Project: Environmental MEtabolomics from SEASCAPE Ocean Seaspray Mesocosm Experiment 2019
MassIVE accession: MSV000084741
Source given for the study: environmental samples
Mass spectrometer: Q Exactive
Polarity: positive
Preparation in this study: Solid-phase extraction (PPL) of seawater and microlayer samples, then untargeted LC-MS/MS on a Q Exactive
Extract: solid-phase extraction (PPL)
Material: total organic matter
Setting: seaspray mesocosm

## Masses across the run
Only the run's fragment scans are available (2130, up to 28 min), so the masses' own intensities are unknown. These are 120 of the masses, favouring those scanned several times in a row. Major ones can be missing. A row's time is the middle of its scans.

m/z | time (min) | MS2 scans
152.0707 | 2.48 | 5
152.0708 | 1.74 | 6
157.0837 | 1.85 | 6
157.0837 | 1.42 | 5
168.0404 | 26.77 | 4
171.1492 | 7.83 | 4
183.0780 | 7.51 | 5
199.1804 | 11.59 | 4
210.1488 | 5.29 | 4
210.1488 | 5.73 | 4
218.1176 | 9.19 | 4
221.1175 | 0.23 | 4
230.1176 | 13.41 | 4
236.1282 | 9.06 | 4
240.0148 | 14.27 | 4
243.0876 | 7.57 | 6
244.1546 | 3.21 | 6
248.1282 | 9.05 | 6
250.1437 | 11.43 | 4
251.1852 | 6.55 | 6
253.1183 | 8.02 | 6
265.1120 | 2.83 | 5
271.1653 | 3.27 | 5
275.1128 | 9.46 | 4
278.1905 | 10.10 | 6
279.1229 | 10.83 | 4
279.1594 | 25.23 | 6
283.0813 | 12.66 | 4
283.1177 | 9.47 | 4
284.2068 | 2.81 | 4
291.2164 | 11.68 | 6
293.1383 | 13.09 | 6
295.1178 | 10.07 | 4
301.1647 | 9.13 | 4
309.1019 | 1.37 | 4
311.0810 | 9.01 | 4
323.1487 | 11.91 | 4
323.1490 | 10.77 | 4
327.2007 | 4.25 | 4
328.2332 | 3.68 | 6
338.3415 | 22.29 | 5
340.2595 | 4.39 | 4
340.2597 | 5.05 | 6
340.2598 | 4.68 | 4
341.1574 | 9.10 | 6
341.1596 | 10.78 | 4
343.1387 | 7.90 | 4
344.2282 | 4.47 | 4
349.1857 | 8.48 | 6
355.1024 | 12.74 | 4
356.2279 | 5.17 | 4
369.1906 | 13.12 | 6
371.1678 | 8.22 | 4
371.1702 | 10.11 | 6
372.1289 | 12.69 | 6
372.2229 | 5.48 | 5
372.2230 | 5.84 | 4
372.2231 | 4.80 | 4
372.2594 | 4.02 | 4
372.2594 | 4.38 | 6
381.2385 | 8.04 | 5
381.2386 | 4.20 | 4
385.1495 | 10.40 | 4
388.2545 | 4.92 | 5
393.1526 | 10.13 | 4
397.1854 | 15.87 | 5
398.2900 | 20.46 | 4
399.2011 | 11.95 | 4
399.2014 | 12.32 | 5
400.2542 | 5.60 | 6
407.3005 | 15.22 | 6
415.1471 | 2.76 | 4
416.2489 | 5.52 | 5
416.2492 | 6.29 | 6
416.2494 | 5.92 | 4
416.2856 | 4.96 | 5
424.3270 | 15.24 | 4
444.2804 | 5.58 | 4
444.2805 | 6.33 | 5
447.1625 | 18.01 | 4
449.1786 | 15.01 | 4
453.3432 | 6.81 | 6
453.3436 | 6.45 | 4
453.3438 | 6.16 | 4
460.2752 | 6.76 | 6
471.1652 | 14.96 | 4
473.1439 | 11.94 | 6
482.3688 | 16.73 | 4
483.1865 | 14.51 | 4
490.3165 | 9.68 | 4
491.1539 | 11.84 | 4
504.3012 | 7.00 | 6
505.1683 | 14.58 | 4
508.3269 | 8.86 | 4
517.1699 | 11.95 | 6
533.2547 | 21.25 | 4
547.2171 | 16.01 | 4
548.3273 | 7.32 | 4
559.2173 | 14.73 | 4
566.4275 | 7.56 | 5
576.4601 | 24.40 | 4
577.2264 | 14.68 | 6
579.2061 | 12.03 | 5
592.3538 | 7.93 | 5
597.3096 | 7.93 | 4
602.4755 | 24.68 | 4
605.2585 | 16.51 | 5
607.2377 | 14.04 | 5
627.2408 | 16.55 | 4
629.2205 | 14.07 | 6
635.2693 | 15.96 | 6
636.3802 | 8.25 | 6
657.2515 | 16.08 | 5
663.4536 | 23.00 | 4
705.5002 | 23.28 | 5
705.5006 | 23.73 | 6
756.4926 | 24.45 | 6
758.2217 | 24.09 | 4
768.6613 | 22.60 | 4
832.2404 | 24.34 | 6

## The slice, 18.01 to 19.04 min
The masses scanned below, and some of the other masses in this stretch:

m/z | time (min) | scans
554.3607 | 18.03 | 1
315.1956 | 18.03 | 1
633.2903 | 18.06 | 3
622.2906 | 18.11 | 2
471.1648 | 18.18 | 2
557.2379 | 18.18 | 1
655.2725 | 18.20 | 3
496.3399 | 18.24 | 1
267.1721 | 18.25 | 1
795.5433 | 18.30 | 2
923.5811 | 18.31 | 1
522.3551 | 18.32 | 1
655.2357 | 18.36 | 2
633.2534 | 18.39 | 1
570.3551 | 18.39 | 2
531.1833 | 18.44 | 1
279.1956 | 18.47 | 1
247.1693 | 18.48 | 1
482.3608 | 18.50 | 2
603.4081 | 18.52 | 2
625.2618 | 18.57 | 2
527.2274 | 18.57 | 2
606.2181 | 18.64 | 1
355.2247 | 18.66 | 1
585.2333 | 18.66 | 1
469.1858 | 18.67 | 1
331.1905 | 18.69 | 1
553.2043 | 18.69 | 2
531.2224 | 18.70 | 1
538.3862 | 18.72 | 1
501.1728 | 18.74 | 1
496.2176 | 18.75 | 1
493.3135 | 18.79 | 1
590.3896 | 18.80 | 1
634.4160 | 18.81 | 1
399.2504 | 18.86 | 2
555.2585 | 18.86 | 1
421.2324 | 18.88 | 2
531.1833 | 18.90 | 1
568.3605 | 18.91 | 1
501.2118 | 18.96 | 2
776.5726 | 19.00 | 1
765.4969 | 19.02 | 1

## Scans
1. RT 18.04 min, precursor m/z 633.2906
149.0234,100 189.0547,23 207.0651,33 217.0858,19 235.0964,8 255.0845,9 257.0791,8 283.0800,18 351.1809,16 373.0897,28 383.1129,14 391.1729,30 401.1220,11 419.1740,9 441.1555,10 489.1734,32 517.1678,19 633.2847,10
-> Tentative composition C33H45O12+.
Assigned peaks: 149.0234 C8H5O3+; 189.0547 C11H9O3+; 207.0651 C11H11O4+; 217.0858 C13H13O3+; 235.0964 C13H15O4+; 351.1809 C19H27O6+; 383.1129 C21H19O7+; 401.1220 C21H21O8+; 441.1555 C24H25O8+ (loss of C9H20O4); 633.2847 C33H45O12+ (precursor)

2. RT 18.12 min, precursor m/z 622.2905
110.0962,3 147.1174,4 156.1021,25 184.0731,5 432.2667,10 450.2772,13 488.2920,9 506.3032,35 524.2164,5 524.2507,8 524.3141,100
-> Precursor loses H3PO4 to 524.3141. Low-mass fragments fit 156.1021 C8H14NO2+. Formula: undetermined. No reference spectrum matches.

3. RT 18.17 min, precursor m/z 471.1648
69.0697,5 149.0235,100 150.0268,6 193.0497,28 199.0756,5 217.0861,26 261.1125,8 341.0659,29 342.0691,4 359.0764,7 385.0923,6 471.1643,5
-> Tentative composition C25H27O9+. Possibly formed in the source.
Assigned peaks: 69.0697 C5H9+; 149.0235 C8H5O3+; 193.0497 C10H9O4+; 199.0756 C13H11O2+; 217.0861 C13H13O3+; 261.1125 C15H17O4+; 341.0659 C18H13O7+ (loss of C7H14O2); 359.0764 C18H15O8+ (loss of C7H12O); 385.0923 C20H17O8+ (loss of C5H10O); 471.1643 C25H27O9+ (precursor)

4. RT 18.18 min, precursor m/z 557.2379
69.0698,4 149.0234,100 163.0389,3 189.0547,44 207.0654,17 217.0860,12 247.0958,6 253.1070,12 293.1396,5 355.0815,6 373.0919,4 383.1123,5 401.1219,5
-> Tentative composition C30H37O10+.
Assigned peaks: 69.0698 C5H9+; 149.0234 C8H5O3+; 189.0547 C11H9O3+; 207.0654 C11H11O4+; 217.0860 C13H13O3+; 247.0958 C14H15O4+; 253.1070 C13H17O5+; 355.0815 C19H15O7+; 373.0919 C19H17O8+ (loss of C11H20O2); 383.1123 C21H19O7+ (loss of C9H18O3); 401.1219 C21H21O8+ (loss of C9H16O2)

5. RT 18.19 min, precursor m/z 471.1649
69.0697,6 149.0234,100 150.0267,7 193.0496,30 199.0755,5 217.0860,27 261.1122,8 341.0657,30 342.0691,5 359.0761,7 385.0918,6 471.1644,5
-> Tentative composition C25H27O9+. Possibly formed in the source.
Assigned peaks: 69.0697 C5H9+; 149.0234 C8H5O3+; 193.0496 C10H9O4+; 199.0755 C13H11O2+; 217.0860 C13H13O3+; 261.1122 C15H17O4+; 341.0657 C18H13O7+ (loss of C7H14O2); 359.0761 C18H15O8+ (loss of C7H12O); 385.0918 C20H17O8+ (loss of C5H10O); 471.1644 C25H27O9+ (precursor)

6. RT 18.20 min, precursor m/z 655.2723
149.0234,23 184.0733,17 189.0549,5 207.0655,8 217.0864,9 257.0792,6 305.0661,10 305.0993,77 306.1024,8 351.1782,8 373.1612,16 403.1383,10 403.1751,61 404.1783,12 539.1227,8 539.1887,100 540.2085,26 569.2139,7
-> C33H44NaO12+; most likely C33H44O12 as [M+Na]+. No structure assigned. A better scan would help confirm this.
Assigned peaks: 149.0234 C8H5O3+; 189.0549 C11H9O3+; 207.0655 C11H11O4+; 217.0864 C13H13O3+; 257.0792 C13H14NaO4+; 305.0661 C15H13O7+; 305.0993 C14H18NaO6+; 351.1782 C17H28NaO6+; 373.1612 C19H26NaO6+; 403.1383 C21H23O8+; 403.1751 C22H27O7+; 539.1887 C27H32NaO10+ (loss of C6H12O2)

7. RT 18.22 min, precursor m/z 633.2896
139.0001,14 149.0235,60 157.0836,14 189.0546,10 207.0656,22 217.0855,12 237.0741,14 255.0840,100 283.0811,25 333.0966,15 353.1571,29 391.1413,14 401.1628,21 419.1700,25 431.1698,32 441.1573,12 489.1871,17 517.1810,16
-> Tentative composition C33H45O12+. This ion alone may not settle the call.

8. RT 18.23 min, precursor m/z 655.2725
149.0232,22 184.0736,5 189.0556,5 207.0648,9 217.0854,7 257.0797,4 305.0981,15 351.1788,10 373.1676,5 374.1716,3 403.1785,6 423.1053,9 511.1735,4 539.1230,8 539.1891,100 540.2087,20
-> C33H44NaO12+; most likely C33H44O12 as [M+Na]+. No structure assigned. A better scan would help confirm this.
Assigned peaks: 149.0232 C8H5O3+; 207.0648 C11H11O4+; 217.0854 C13H13O3+; 351.1788 C17H28NaO6+; 423.1053 C21H20NaO8+; 539.1891 C27H32NaO10+ (loss of C6H12O2)

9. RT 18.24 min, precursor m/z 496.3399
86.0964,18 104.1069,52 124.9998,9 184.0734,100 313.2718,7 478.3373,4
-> LPC 16:0, C24H50NO7P, [M+H]+; lysophosphatidylcholine by its class-specific fragments.
Assigned peaks: 86.0964 C5H12N+; 104.1069 C5H14NO+; 124.9998 C2H6O4P+; 184.0734 C5H15NO4P+

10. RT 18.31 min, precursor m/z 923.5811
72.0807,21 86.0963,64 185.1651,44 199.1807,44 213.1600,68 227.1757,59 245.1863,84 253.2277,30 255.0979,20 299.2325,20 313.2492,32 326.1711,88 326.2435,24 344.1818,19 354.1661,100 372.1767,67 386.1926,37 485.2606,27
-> Low-mass fragments fit 86.0963 C5H12N+, 72.0807 C4H10N+. Formula: undetermined. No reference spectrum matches.

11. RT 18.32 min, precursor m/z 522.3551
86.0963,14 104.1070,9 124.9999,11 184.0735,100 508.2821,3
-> Fragments are those of a lysophosphatidylcholine. Mass fits LPC 18:1, C26H52NO7P, as [M+H]+.
Assigned peaks: 86.0963 C5H12N+; 104.1070 C5H14NO+; 124.9999 C2H6O4P+; 184.0735 C5H15NO4P+

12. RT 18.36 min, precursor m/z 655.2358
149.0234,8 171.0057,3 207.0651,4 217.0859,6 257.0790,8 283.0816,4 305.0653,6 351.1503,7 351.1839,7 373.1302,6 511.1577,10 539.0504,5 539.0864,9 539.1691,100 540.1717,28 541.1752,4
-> C32H40NaO13+; most likely C32H40O13 as [M+Na]+. No structure assigned. A better scan would help confirm this.
Assigned peaks: 149.0234 C8H5O3+; 217.0859 C13H13O3+; 257.0790 C13H14NaO4+; 283.0816 C13H15O7+; 305.0653 C15H13O7+; 511.1577 C25H28NaO10+ (loss of C7H12O3)

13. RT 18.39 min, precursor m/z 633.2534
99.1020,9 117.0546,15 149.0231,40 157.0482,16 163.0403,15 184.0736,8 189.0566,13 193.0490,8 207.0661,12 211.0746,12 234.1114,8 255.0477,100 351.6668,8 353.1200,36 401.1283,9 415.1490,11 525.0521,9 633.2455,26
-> Elutes with scan 12, and together they fit one molecule, C32H40O13, as [M+Na]+ there and [M+H]+ here. The ion is then C32H41O13+.

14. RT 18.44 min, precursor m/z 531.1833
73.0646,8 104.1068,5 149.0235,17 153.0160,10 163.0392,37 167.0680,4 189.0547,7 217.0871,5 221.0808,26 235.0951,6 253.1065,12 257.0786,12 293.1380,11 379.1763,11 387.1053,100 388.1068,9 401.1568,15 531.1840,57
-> Tentative composition C25H32NaO11+.
Assigned peaks: 73.0646 C4H9O+; 149.0235 C8H5O3+; 153.0160 C5H6NaO4+; 163.0392 C9H7O3+; 189.0547 C11H9O3+; 221.0808 C12H13O4+; 253.1065 C13H17O5+; 257.0786 C13H14NaO4+; 293.1380 C16H21O5+; 387.1053 C18H20NaO8+ (loss of C7H12O3); 401.1568 C20H26NaO7+ (loss of C5H6O4); 531.1840 C25H32NaO11+ (precursor)

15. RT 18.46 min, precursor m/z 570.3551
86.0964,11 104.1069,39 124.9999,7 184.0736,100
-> lysophosphatidylcholine; LPC 22:5; C30H52NO7P; [M+H]+.
Assigned peaks: 86.0964 C5H12N+; 104.1069 C5H14NO+; 124.9999 C2H6O4P+; 184.0736 C5H15NO4P+

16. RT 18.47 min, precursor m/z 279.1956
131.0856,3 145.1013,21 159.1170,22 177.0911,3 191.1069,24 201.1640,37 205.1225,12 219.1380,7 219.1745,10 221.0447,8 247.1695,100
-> The ion is C17H27O3+.
Assigned peaks: 145.1013 C11H13+ (loss of C6H14O3); 159.1170 C12H15+ (loss of C5H12O3); 191.1069 C12H15O2+ (loss of C5H12O); 201.1640 C15H21+ (loss of C2H6O3); 205.1225 C13H17O2+ (loss of C4H10O); 219.1380 C14H19O2+ (loss of C3H8O); 219.1745 C15H23O+ (loss of C2H4O2); 247.1695 C16H23O2+ (loss of CH4O)

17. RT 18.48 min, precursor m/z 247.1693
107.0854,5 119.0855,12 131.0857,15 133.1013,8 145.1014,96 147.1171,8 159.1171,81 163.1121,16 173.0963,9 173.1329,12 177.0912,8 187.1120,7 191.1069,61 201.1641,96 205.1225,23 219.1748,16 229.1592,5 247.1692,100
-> The ion is C16H23O2+.
Assigned peaks: 107.0854 C8H11+ (loss of C8H12O2); 119.0855 C9H11+ (loss of C7H12O2); 131.0857 C10H11+ (loss of C6H12O2); 133.1013 C10H13+ (loss of C6H10O2); 145.1014 C11H13+ (loss of C5H10O2); 147.1171 C11H15+ (loss of C5H8O2); 159.1171 C12H15+ (loss of C4H8O2); 163.1121 C11H15O+ (loss of C5H8O); 173.0963 C12H13O+ (loss of C4H10O); 173.1329 C13H17+ (loss of C3H6O2); 177.0912 C11H13O2+ (loss of C5H10); 187.1120 C13H15O+ (loss of C3H8O); 191.1069 C12H15O2+ (loss of C4H8); 201.1641 C15H21+ (loss of CH2O2); 205.1225 C13H17O2+ (loss of C3H6); 219.1748 C15H23O+ (loss of CO); 229.1592 C16H21O+ (loss of H2O); 247.1692 C16H23O2+ (precursor)

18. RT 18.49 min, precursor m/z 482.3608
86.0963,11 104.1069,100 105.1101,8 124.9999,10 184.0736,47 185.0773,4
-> C24H52NO6P, seen as [M+H]+: LPC O-16:0. The spectrum gives chain length, not branching or attachment site. Compound class: ether lysophosphatidylcholine.
Assigned peaks: 86.0963 C5H12N+; 104.1069 C5H14NO+; 124.9999 C2H6O4P+; 184.0736 C5H15NO4P+

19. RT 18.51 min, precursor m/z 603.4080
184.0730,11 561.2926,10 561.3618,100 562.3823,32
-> The ion is C30H60NaO10+. Likely class: Organooxygen compounds. This ion alone may not settle the call.
Assigned peaks: 561.3618 C27H54NaO10+ (loss of C3H6)

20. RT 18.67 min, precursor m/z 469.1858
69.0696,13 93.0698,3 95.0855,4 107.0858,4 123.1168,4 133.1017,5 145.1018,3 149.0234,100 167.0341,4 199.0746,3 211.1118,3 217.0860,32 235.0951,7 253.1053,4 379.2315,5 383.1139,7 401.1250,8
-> Tentative composition C26H29O8+.
Assigned peaks: 69.0696 C5H9+; 123.1168 C9H15+; 133.1017 C10H13+; 149.0234 C8H5O3+; 167.0341 C8H7O4+; 217.0860 C13H13O3+

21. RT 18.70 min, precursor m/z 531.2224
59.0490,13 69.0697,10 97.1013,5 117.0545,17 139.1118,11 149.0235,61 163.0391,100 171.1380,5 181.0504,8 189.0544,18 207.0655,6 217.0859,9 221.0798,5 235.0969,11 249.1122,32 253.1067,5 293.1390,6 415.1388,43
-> C28H35O10+; most likely C28H34O10 as [M+H]+. No structure assigned.
Assigned peaks: 59.0490 C3H7O+; 69.0697 C5H9+; 97.1013 C7H13+; 117.0545 C5H9O3+; 139.1118 C9H15O+; 149.0235 C8H5O3+; 163.0391 C9H7O3+; 171.1380 C10H19O2+; 181.0504 C9H9O4+; 189.0544 C11H9O3+; 207.0655 C11H11O4+; 217.0859 C13H13O3+; 221.0798 C12H13O4+; 235.0969 C13H15O4+; 249.1122 C14H17O4+; 253.1067 C13H17O5+; 293.1390 C16H21O5+; 415.1388 C22H23O8+ (loss of C6H12O2)

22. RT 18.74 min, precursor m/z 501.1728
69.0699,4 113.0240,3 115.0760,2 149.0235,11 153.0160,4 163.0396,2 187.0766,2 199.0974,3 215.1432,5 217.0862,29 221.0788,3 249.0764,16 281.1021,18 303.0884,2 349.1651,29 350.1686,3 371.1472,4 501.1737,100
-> Tentative composition C24H30NaO10+. This ion alone may not settle the call.
Assigned peaks: 69.0699 C5H9+; 113.0240 C5H5O3+; 115.0760 C6H11O2+; 149.0235 C8H5O3+; 153.0160 C5H6NaO4+; 163.0396 C9H7O3+; 199.0974 C10H15O4+; 215.1432 C15H19O+; 217.0862 C13H13O3+; 221.0788 C10H14NaO4+; 249.0764 C13H13O5+; 281.1021 C14H17O6+; 349.1651 C19H25O6+ (loss of C5H5NaO4); 371.1472 C19H24NaO6+ (loss of C5H6O4); 501.1737 C24H30NaO10+ (precursor)

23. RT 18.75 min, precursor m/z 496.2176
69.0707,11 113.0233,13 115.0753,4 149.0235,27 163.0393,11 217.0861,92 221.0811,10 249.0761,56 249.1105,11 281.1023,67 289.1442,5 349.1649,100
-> Tentative composition C24H34NO10+.
Assigned peaks: 69.0707 C5H9+; 113.0233 C5H5O3+; 149.0235 C8H5O3+; 163.0393 C9H7O3+; 217.0861 C13H13O3+; 221.0811 C12H13O4+; 249.0761 C13H13O5+; 281.1023 C14H17O6+; 289.1442 C17H21O4+; 349.1649 C19H25O6+ (loss of C5H9NO4)

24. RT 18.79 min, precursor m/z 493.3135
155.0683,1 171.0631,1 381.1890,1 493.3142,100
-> Tentative composition C26H46NaO7+.
Assigned peaks: 155.0683 C6H12NaO3+; 171.0631 C6H12NaO4+; 381.1890 C18H30NaO7+ (loss of C8H16); 493.3142 C26H46NaO7+ (precursor)
Structure candidates for C26H46O7 [M+Na]+, most likely first: CC(C)(C)CC(C)(C)c1ccc(OCCOCCOCCOCCOCCOCCO)cc1: 28%; none of these: 72%

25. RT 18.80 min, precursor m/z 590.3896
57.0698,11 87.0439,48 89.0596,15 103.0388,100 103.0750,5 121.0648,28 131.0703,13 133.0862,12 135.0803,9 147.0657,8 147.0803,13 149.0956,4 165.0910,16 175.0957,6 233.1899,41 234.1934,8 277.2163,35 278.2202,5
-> C30H56NO10+; most likely C30H52O10 as [M+NH4]+. No structure assigned. Likely class: Benzene and substituted derivatives.
Assigned peaks: 57.0698 C4H9+; 87.0439 C4H7O2+; 89.0596 C4H9O2+; 103.0388 C4H7O3+; 103.0750 C5H11O2+; 121.0648 C8H9O+; 131.0703 C6H11O3+; 133.0862 C6H13O3+; 135.0803 C9H11O+; 147.0657 C6H11O4+; 147.0803 C10H11O+; 149.0956 C10H13O+; 165.0910 C10H13O2+; 175.0957 C8H15O4+; 233.1899 C16H25O+; 277.2163 C18H29O2+
Structure candidates for C30H52O10 [M+NH4]+, most likely first: CC(C)(C)CC(C)(C)c1ccc(OCCOCCOCCOCCOCCOCCOCCOCC(=O)O)cc1 (in silico): 18%; CCCCCCCCc1ccc(OCCOCCOCCOCCOCCOCCOCCOCC(=O)O)cc1: 7%; none of these: 75%

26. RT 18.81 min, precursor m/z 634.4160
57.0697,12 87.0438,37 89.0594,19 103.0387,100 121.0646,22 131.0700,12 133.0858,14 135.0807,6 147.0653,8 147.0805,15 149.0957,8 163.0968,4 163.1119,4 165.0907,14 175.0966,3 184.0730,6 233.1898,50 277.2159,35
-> C32H60NO11+; most likely C32H56O11 as [M+NH4]+. No structure assigned. Likely class: Benzene and substituted derivatives.
Assigned peaks: 57.0697 C4H9+; 87.0438 C4H7O2+; 89.0594 C4H9O2+; 103.0387 C4H7O3+; 121.0646 C8H9O+; 131.0700 C6H11O3+; 133.0858 C6H13O3+; 135.0807 C9H11O+; 147.0653 C6H11O4+; 147.0805 C10H11O+; 149.0957 C10H13O+; 163.0968 C7H15O4+; 165.0907 C10H13O2+; 233.1898 C16H25O+; 277.2159 C18H29O2+
Structure candidates for C32H56O11 [M+NH4]+, most likely first: CC(C)(C)CC(C)(C)c1ccc(OCCOCCOCCOCCOCCOCCOCCOCCOCC(=O)O)cc1 (in silico): 9%; CCCCCCCCc1ccccc1OCCOCCOCCOCCOCCOCCOCCOCCOCC(=O)O: 6%; CCCCCCCCc1ccc(OCCOCCOCCOCCOCCOCCOCCOCCOCC(=O)O)cc1: 3%; none of these: 82%

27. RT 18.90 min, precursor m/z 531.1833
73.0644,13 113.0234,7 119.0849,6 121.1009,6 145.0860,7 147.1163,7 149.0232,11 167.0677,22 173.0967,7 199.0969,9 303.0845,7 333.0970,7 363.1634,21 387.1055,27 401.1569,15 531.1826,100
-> Tentative composition C25H32NaO11+.
Assigned peaks: 73.0644 C4H9O+; 113.0234 C5H5O3+; 119.0849 C9H11+; 121.1009 C9H13+; 145.0860 C7H13O3+; 147.1163 C11H15+; 149.0232 C8H5O3+; 167.0677 C7H12NaO3+; 173.0967 C12H13O+; 199.0969 C10H15O4+; 303.0845 C14H16NaO6+; 333.0970 C17H17O7+ (loss of C8H15NaO4); 387.1055 C18H20NaO8+ (loss of C7H12O3); 401.1569 C20H26NaO7+ (loss of C5H6O4); 531.1826 C25H32NaO11+ (precursor)

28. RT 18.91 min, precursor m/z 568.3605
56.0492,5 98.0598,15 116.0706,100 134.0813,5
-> Ranked ion formulas (unconfirmed): C27H55NO9P+ 0.56. If right, neutral C27H54NO9P, [M+H]+. Under C27H55NO9P+: fragments: 134.0813 C5H12NO3+, 116.0706 C5H10NO2+, 98.0598 C5H8NO+, 56.0492 C3H6N+. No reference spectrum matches.

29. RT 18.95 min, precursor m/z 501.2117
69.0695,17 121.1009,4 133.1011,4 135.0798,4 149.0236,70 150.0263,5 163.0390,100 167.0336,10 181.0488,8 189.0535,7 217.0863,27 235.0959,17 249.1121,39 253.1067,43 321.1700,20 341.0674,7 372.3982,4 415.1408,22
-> C27H33O9+; most likely C27H32O9 as [M+H]+. No structure assigned.
Assigned peaks: 69.0695 C5H9+; 121.1009 C9H13+; 133.1011 C10H13+; 149.0236 C8H5O3+; 163.0390 C9H7O3+; 167.0336 C8H7O4+; 181.0488 C9H9O4+; 217.0863 C13H13O3+; 235.0959 C13H15O4+; 249.1121 C14H17O4+; 253.1067 C13H17O5+; 321.1700 C18H25O5+ (loss of C9H8O4)

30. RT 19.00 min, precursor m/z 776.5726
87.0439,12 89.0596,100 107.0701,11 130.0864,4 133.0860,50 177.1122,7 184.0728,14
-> Tentative composition C38H82NO14+. Likely class: Organooxygen compounds.
Assigned peaks: 87.0439 C4H7O2+; 89.0596 C4H9O2+; 107.0701 C4H11O3+; 133.0860 C6H13O3+; 177.1122 C8H17O4+
Structure candidates for C38H78O14 [M+NH4]+, most likely first: CCCCCCCCCCCCOCCOCCOCCOCCOCCOCCOCCOCCOCCOCCOCCOCCOCCO: 42%; none of these: 58%

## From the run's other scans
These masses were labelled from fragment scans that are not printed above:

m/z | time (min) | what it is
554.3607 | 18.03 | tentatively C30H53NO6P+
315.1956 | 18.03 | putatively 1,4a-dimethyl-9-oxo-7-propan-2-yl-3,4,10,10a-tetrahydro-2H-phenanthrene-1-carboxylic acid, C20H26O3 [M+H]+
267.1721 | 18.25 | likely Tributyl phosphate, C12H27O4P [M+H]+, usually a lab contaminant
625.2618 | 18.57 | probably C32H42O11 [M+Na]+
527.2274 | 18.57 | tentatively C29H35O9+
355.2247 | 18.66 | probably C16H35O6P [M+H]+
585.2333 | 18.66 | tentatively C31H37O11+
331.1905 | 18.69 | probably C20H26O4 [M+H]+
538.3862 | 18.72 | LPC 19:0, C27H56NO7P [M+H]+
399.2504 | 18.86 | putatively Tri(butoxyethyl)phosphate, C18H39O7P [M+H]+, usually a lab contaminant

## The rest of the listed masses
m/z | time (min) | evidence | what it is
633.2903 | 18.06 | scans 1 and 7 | tentatively C33H45O12+
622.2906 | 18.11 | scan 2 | unknown
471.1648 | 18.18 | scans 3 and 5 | tentatively C25H27O9+
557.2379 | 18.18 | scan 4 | tentatively C30H37O10+
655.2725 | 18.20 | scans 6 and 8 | probably C33H44O12 [M+Na]+
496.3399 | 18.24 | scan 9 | LPC 16:0, C24H50NO7P [M+H]+
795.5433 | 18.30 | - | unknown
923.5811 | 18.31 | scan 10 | unknown
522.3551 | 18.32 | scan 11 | LPC 18:1, C26H52NO7P [M+H]+
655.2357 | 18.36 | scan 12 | probably C32H40O13 [M+Na]+
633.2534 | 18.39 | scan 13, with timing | probably [M+H]+ of the molecule that gives 655.2357 (C32H40O13)
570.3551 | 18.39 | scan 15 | LPC 22:5, C30H52NO7P [M+H]+
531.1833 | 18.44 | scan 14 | tentatively C25H32NaO11+
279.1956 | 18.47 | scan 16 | C17H27O3+
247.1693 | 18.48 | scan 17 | C16H23O2+
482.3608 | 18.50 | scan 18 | putatively LPC O-16:0, C24H52NO6P [M+H]+
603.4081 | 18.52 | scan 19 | probably C30H60NaO10+
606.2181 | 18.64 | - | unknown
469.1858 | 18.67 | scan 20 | tentatively C26H29O8+
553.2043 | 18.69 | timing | probably [M+Na]+ of the molecule that gives 531.2224 (C28H34O10)
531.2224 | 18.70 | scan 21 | probably C28H34O10 [M+H]+
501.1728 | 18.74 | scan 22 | tentatively C24H30NaO10+
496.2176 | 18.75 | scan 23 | tentatively C24H34NO10+
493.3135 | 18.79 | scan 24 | tentatively C26H46NaO7+
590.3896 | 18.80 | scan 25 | probably C30H52O10 [M+NH4]+
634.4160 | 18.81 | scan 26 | probably C32H56O11 [M+NH4]+
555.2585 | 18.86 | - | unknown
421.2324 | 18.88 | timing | probably [M+Na]+ of the molecule that gives 399.2504 (putatively Tri(butoxyethyl)phosphate), usually a lab contaminant
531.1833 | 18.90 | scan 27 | tentatively C25H32NaO11+
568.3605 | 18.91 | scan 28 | unknown
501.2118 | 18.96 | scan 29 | probably C27H32O9 [M+H]+
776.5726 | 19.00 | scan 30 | tentatively C38H82NO14+
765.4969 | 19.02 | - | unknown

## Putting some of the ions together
- At 18.36 min, 2 masses probably come from one molecule, C32H40O13: 655.2357 [M+Na]+ and 633.2534 [M+H]+.
- At 18.70 min, 2 masses probably come from one molecule, C28H34O10: 531.2224 [M+H]+ and 553.2043 [M+Na]+.
- At 18.86 min, 2 masses probably come from one molecule, putatively Tri(butoxyethyl)phosphate (C18H39O7P), usually a lab contaminant: 399.2504 [M+H]+ and 421.2324 [M+Na]+.